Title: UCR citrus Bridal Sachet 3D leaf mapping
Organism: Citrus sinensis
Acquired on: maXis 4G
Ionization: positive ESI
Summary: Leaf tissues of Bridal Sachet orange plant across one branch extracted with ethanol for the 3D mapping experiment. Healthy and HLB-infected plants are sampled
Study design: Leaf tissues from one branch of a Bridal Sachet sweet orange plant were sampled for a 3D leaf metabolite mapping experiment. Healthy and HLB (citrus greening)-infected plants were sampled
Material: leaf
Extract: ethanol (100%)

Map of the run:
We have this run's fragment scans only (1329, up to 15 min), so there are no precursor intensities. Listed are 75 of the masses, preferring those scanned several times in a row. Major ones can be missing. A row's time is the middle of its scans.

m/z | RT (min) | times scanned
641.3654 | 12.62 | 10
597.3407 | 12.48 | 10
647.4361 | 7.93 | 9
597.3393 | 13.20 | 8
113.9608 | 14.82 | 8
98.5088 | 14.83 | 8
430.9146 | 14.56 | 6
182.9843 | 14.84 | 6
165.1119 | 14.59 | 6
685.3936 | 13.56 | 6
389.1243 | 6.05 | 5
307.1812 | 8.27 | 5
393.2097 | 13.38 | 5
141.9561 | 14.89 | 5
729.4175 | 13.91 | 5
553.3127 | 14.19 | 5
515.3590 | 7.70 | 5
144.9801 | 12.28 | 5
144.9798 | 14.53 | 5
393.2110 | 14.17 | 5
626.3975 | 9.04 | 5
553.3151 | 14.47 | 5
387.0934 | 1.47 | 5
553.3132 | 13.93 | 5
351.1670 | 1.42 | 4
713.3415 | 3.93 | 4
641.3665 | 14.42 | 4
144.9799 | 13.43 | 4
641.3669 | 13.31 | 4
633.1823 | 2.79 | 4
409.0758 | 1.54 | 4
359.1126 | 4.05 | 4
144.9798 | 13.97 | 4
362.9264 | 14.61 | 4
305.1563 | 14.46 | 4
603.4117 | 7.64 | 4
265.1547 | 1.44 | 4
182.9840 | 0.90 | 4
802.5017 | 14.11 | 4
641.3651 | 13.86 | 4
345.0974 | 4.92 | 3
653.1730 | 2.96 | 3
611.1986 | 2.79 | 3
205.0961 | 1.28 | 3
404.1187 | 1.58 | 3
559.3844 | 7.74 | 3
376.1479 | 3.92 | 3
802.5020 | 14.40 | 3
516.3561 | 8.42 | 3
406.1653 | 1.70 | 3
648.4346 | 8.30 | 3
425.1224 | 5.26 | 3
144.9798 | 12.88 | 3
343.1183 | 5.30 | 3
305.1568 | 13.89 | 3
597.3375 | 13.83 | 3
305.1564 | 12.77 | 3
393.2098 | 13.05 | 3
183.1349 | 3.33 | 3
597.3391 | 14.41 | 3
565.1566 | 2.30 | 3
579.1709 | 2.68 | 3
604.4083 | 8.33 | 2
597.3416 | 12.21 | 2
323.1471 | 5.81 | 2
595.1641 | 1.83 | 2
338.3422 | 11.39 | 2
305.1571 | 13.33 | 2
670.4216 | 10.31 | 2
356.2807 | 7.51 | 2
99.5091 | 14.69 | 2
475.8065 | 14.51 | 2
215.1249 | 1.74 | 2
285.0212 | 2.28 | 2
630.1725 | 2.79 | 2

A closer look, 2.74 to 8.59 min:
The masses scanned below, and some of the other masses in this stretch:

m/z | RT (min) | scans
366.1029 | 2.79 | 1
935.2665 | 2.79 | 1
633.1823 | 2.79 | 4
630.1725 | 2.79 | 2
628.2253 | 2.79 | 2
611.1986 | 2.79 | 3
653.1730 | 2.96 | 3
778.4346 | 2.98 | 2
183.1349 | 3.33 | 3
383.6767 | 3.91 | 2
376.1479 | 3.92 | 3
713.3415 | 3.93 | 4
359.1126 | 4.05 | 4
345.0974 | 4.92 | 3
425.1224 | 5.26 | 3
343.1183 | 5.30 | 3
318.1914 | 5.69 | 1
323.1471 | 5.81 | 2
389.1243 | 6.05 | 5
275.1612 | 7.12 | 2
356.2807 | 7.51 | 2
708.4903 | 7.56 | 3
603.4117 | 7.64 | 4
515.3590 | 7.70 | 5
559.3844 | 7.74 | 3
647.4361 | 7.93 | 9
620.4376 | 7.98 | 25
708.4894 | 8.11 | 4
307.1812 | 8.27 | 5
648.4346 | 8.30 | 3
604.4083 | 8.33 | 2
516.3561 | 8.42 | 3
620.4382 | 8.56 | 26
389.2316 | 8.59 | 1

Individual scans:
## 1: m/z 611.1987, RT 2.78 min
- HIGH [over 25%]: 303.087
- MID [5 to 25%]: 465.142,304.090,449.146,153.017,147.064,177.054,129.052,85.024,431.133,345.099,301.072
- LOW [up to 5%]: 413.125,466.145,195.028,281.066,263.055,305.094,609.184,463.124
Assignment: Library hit: Hesperidin; C28H34O15; [M+H]+; COc1ccc(C2CC(=O)c3c(O)cc(OC4OC(COC5OC(C)C(O)C(O)C5O)C(O)C(O)C4O)cc3O2)cc1O. Could also be Neohesperidin (COc1ccc(C2CC(=O)c3c(O)cc(OC4OC(CO)C(O)C(O)C4OC4OC(C)C(O)C(O)C4O)cc3O2)cc1O).
Peaks: 147.064 = C6H11O4+; 153.017 = C7H5O4+; 177.054 = C10H9O3+; 195.028 = C9H7O5+; 263.055 = C13H11O6+; 303.087 = C16H15O6+; 345.099 = C11H21O12+; 431.133 = C22H23O9+ (C6H12O6 lost); 465.142 = C22H25O11+ (C6H10O4 lost)

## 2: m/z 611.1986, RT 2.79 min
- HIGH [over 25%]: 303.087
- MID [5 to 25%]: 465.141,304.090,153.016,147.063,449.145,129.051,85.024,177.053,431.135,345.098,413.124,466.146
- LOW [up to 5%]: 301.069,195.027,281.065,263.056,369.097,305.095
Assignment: Hesperidin, C28H34O15, [M+H]+, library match (level 2). SMILES COc1ccc(C2CC(=O)c3c(O)cc(OC4OC(COC5OC(C)C(O)C(O)C5O)C(O)C(O)C4O)cc3O2)cc1O Alternative with the same formula: 7-[(2-O-alpha-L-Rhamnopyranosyl-beta-D-glucopyranosyl)oxy]-4',5-dihydroxy-3'-methoxyflavanone (COc1cc(C2CC(=O)c3c(O)cc(OC4OC(CO)C(O)C(O)C4OC4OC(C)C(O)C(O)C4O)cc3O2)ccc1O). Belongs to Phenylpropanoids and polyketides / Flavonoids.
Peaks: 147.063 = C6H11O4+; 177.053 = C10H9O3+; 195.027 = C9H7O5+; 263.056 = C13H11O6+; 303.087 = C16H15O6+; 345.098 = C18H17O7+; 369.097 = C20H17O7+; 449.145 = C22H25O10+ (C6H10O5 lost); 465.141 = C22H25O11+ (C6H10O4 lost)

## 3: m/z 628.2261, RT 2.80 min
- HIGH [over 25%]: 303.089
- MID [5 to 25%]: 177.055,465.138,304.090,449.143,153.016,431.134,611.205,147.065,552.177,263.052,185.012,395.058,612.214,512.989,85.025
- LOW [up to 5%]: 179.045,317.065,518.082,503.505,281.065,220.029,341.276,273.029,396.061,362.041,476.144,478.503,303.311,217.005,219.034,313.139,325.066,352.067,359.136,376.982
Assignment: Elutes with scan 1, and the two masses fit one molecule, C28H34O15, as [M+H]+ there and [M+NH4]+ here. [M+NH4]+ of C28H34O15: Hesperidin, COc1ccc(C2CC(=O)c3c(O)cc(OC4OC(COC5OC(C)C(O)C(O)C5O)C(O)C(O)C4O)cc3O2)cc1O, or an isomer much like it. (p = 0.95).
Possible structures for C28H34O15 [M+NH4]+ (probability): Hesperidin, COc1ccc(C2CC(=O)c3c(O)cc(OC4OC(COC5OC(C)C(O)C(O)C5O)C(O)C(O)C4O)cc3O2)cc1O, p=0.46; Neohesperidin, COc1ccc(C2CC(=O)c3c(O)cc(OC4OC(CO)C(O)C(O)C4OC4OC(C)C(O)C(O)C4O)cc3O2)cc1O, p=0.13; COc1cc(O)cc(C2CC(=O)c3c(O)cc(OC4OC(CO)C(O)C(O)C4OC4OC(C)C(O)C(O)C4O)cc3O2)c1, p=0.03; other, p=0.38
Peaks: 147.065 = C6H11O4+; 177.055 = C10H9O3+; 263.052 = C13H11O6+; 281.065 = C13H13O7+; 303.089 = C9H19O11+; 317.065 = C16H13O7+; 395.058 = C17H15O11+; 431.134 = C22H23O9+ (C6H15NO6 lost); 449.143 = C22H25O10+ (C6H13NO5 lost); 465.138 = C22H25O11+ (C6H13NO4 lost)

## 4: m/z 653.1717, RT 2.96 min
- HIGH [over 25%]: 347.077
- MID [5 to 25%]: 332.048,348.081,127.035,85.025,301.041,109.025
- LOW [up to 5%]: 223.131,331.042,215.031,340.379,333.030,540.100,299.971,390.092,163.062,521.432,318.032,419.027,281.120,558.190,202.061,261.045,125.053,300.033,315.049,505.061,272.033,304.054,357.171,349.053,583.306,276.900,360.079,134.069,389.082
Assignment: Ion formula C29H33O17+; adduct and structure open. (p = 1.00).
Peaks: 223.131 = C13H19O3+; 301.041 = C8H13O12+; 331.042 = C16H11O8+; 347.077 = C17H15O8+

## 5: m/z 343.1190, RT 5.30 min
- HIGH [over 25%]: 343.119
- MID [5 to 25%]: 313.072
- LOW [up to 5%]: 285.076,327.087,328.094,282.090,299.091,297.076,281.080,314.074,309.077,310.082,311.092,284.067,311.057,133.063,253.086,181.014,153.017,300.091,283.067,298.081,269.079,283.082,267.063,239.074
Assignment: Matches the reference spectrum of Scutellarein tetramethyl ether. Formula C19H18O6, ion [M+H]+, structure COc1ccc(-c2cc(=O)c3c(OC)c(OC)c(OC)cc3o2)cc1.
Peaks: 133.063 = C9H9O+; 153.017 = C7H5O4+ (C12H14O2 lost); 181.014 = C8H5O5+ (C11H14O lost); 253.086 = C16H13O3+ (C3H6O3 lost); 267.063 = C16H11O4+ (C3H8O2 lost); 269.079 = C16H13O4+ (C3H6O2 lost); 281.080 = C17H13O4+ (C2H6O2 lost); 285.076 = C16H13O5+ (C3H6O lost); 297.076 = C17H13O5+ (C2H6O lost); 299.091 = C17H15O5+ (C2H4O lost); 309.077 = C18H13O5+; 311.092 = C18H15O5+ (CH4O lost); 313.072 = C17H13O6+ (C2H6 lost); 327.087 = C18H15O6+ (CH4 lost); 343.119 = C19H19O6+ precursor

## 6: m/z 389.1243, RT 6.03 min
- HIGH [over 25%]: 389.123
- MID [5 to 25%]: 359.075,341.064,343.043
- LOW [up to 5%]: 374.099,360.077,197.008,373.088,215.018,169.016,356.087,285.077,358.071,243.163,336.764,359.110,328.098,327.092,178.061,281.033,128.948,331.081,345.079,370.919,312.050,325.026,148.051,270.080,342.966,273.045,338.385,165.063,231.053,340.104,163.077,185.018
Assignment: [M+H]+ of C20H20O8: 5-Demethylnobiletin, COc1ccc(-c2cc(=O)c3c(O)c(OC)c(OC)c(OC)c3o2)cc1OC, or an isomer much like it. (p = 0.91). Likely class: Flavonoids.
Possible structures for C20H20O8 [M+H]+ (probability): 5-Demethylnobiletin, COc1ccc(-c2cc(=O)c3c(O)c(OC)c(OC)c(OC)c3o2)cc1OC, p=0.39; UNII-8YB4C23QVN, COc1ccc(-c2cc(=O)c3c(OC)c(OC)c(O)c(OC)c3o2)cc1OC, p=0.07; other, p=0.54
Peaks: 197.008 = C8H5O6+ (C12H16O2 lost); 215.018 = C8H7O7+ (C12H14O lost); 285.077 = C16H13O5+ (C4H8O3 lost); 331.081 = C17H15O7+ (C3H6O lost); 341.064 = C18H13O7+; 359.075 = C18H15O8+ (C2H6 lost); 359.110 = C19H19O7+ (CH2O lost); 373.088 = C19H17O8+ (CH4 lost); 389.123 = C20H21O8+ precursor

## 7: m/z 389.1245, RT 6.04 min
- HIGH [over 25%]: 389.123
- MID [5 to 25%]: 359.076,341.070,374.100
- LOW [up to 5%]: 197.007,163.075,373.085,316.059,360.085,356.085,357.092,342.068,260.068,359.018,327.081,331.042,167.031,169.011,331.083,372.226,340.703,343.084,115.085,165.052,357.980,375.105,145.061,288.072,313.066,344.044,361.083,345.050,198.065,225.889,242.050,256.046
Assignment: [M+H]+ of C20H20O8: 5-Demethylnobiletin, COc1ccc(-c2cc(=O)c3c(O)c(OC)c(OC)c(OC)c3o2)cc1OC, or an isomer much like it. (p = 0.96). Likely class: Flavonoids.
Possible structures for C20H20O8 [M+H]+ (probability): 5-Demethylnobiletin, COc1ccc(-c2cc(=O)c3c(O)c(OC)c(OC)c(OC)c3o2)cc1OC, p=0.41; UNII-8YB4C23QVN, COc1ccc(-c2cc(=O)c3c(OC)c(OC)c(O)c(OC)c3o2)cc1OC, p=0.07; other, p=0.52
Peaks: 163.075 = C10H11O2+; 197.007 = C8H5O6+ (C12H16O2 lost); 331.042 = C16H11O8+ (C4H10 lost); 359.076 = C18H15O8+ (C2H6 lost); 389.123 = C20H21O8+ precursor

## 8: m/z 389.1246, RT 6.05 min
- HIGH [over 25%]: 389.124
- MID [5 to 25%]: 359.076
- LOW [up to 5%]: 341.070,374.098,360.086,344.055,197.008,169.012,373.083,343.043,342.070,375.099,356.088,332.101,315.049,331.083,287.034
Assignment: Formula C20H20O8, ion [M+H]+. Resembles 5-Demethylnobiletin (COc1ccc(-c2cc(=O)c3c(O)c(OC)c(OC)c(OC)c3o2)cc1OC) but not peak for peak; possibly an isomer. Could also be 3'-Demethylnobiletin (COc1ccc(-c2cc(=O)c3c(OC)c(OC)c(OC)c(OC)c3o2)cc1O). Compound class: Phenylpropanoids and polyketides / Flavonoids.
Peaks: 169.012 = C7H5O5+; 197.008 = C8H5O6+ (C12H16O2 lost); 331.083 = C17H15O7+ (C3H6O lost); 359.076 = C18H15O8+ (C2H6 lost); 389.124 = C20H21O8+ precursor

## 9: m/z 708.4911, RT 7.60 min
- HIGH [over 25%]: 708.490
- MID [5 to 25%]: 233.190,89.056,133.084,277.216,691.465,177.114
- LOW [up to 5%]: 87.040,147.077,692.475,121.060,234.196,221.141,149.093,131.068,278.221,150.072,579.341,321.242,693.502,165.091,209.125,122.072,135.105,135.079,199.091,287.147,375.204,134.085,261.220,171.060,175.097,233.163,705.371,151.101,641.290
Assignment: Ion formula C36H70NO12+; adduct and structure open. (p = 0.99).
Peaks: 135.079 = C9H11O+; 175.097 = C8H15O4+; 261.220 = C18H29O+; 277.216 = C18H29O2+; 287.147 = C14H23O6+; 321.242 = C20H33O3+; 579.341 = C28H51O12+ (C8H19N lost); 691.465 = C36H67O12+ (NH3 lost); 708.490 = C36H70NO12+ precursor

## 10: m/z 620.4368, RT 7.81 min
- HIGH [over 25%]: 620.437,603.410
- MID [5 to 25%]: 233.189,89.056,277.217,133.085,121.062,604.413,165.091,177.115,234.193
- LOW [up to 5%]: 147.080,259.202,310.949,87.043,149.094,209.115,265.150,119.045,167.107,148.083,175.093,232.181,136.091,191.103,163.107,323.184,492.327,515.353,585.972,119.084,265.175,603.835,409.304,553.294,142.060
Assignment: Ion formula C32H62NO10+; adduct and structure open. (p = 0.99). Likely class: Benzene and substituted derivatives.
Peaks: 87.043 = C4H7O2+; 119.084 = C9H11+; 147.080 = C10H11O+; 149.094 = C10H13O+; 167.107 = C10H15O2+; 209.115 = C12H17O3+; 277.217 = C18H29O2+; 323.184 = C18H27O5+; 515.353 = C28H51O8+ (C4H11NO2 lost); 603.410 = C32H59O10+ (NH3 lost); 620.437 = C32H62NO10+ precursor

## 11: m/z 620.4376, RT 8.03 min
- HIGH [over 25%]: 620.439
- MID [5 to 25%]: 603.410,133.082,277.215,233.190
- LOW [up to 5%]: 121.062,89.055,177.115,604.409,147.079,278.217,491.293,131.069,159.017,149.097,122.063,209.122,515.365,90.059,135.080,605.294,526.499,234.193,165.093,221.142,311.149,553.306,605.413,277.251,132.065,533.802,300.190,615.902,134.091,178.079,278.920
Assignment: Ion formula C32H62NO10+; adduct and structure open. (p = 0.99). Likely class: Benzene and substituted derivatives.
Peaks: 131.069 = C6H11O3+; 135.080 = C9H11O+; 147.079 = C10H11O+; 149.097 = C10H13O+; 277.215 = C18H29O2+; 277.251 = C19H33O+; 311.149 = C16H23O6+; 603.410 = C32H59O10+ (NH3 lost); 604.409 = C31H58NO10+ (CH4 lost); 620.439 = C32H62NO10+ precursor

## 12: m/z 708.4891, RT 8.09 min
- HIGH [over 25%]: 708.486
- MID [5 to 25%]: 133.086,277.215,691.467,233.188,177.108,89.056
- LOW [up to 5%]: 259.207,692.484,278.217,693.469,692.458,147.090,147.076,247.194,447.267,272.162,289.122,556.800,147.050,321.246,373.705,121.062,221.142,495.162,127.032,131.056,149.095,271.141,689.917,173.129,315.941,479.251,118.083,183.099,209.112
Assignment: Likely formula C36H66O12 ([M+NH4]+, ion C36H70NO12+). (p = 0.92).
Possible structures for C36H66O12 [M+NH4]+ (probability): Octoxynol-11, CC(C)(C)CC(C)(C)c1ccc(OCCOCCOCCOCCOCCOCCOCCOCCOCCOCCOCCO)cc1, p=0.51; CCCCCCCCc1ccc(OCCOCCOCCOCCOCCOCCOCCOCCOCCOCCOCCO)cc1, p=0.11; other, p=0.38
Peaks: 149.095 = C10H13O+; 183.099 = C10H15O3+; 259.207 = C18H27O+; 272.162 = C17H22NO2+; 277.215 = C18H29O2+; 289.122 = C20H17O2+; 479.251 = C22H39O11+; 691.467 = C36H67O12+ (NH3 lost); 692.458 = C35H66NO12+ (CH4 lost); 708.486 = C36H70NO12+ precursor

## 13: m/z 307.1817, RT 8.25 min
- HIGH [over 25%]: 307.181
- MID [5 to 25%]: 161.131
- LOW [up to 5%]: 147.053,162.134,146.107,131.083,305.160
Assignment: Ion formula C20H23N2O+; adduct and structure open. (p = 1.00).
Peaks: 161.131 = C12H17+ (C8H6N2O lost); 307.181 = C20H23N2O+ precursor

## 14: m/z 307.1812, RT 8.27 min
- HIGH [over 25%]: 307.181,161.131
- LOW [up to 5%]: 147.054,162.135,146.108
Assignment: Ion formula C20H23N2O+; adduct and structure open. (p = 1.00). Likely class: Diazanaphthalenes.
Peaks: 147.054 = C8H7N2O+ (C12H16 lost); 161.131 = C12H17+ (C8H6N2O lost); 307.181 = C20H23N2O+ precursor

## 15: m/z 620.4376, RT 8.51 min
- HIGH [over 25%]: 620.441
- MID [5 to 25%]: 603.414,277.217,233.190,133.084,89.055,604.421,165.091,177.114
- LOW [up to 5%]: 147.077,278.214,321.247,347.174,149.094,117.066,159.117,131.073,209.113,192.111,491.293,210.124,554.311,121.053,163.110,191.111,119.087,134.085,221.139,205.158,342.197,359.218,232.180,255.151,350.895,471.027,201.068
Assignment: Ion formula C32H62NO10+; adduct and structure open. (p = 0.99). Likely class: Benzene and substituted derivatives.
Peaks: 149.094 = C10H13O+; 159.117 = C12H15+; 163.110 = C11H15O+; 201.068 = C16H9+; 205.158 = C14H21O+; 221.139 = C10H21O5+; 277.217 = C18H29O2+; 603.414 = C32H59O10+ (NH3 lost); 620.441 = C32H62NO10+ precursor

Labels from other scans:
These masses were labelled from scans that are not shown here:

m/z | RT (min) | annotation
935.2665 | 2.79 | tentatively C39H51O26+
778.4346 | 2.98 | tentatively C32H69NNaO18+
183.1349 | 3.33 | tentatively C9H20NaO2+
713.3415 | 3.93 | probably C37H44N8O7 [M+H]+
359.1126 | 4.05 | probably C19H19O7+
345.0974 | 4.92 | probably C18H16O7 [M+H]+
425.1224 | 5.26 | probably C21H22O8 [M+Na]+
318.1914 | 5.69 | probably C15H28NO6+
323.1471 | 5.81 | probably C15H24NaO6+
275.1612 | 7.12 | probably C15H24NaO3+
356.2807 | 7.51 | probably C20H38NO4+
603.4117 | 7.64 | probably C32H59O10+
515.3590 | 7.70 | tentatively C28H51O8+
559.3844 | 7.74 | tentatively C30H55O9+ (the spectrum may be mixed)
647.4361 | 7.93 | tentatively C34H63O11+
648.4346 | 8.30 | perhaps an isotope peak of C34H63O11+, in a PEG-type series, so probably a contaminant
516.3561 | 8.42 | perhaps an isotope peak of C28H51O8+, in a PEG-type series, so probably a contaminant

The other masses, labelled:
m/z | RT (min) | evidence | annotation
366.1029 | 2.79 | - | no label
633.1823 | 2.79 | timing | probably [M+Na]+ of the molecule that gives 611.1986 (putatively Hesperidin or an isomer)
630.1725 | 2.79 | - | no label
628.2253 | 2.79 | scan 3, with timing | probably [M+NH4]+ of the molecule that gives 611.1986 (putatively Hesperidin or an isomer)
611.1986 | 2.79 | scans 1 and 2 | putatively Hesperidin or an isomer, C28H34O15 [M+H]+
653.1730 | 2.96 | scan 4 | C29H33O17+
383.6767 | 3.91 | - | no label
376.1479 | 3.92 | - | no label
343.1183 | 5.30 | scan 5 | putatively Scutellarein tetramethyl ether, C19H18O6 [M+H]+
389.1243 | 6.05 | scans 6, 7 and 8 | 5-Demethylnobiletin or an isomer, C20H20O8 [M+H]+
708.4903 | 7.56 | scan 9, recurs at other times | C36H70NO12+ (perhaps background, or a peak's tail)
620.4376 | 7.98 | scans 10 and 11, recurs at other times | C32H62NO10+ (perhaps background, or a peak's tail)
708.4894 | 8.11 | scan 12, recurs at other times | probably C36H66O12 [M+NH4]+ (perhaps background, or a peak's tail)
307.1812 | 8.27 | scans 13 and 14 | C20H23N2O+
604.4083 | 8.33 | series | likely a PEG-type polymer or detergent, one of a series 44.026 Da apart in neutral mass
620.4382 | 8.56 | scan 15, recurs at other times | C32H62NO10+ (perhaps background, or a peak's tail)
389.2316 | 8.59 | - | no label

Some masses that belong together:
- At 2.79 min, 3 masses probably come from one molecule, putatively Hesperidin or an isomer (C28H34O15): 611.1986 [M+H]+, 633.1823 [M+Na]+ and 628.2253 [M+NH4]+.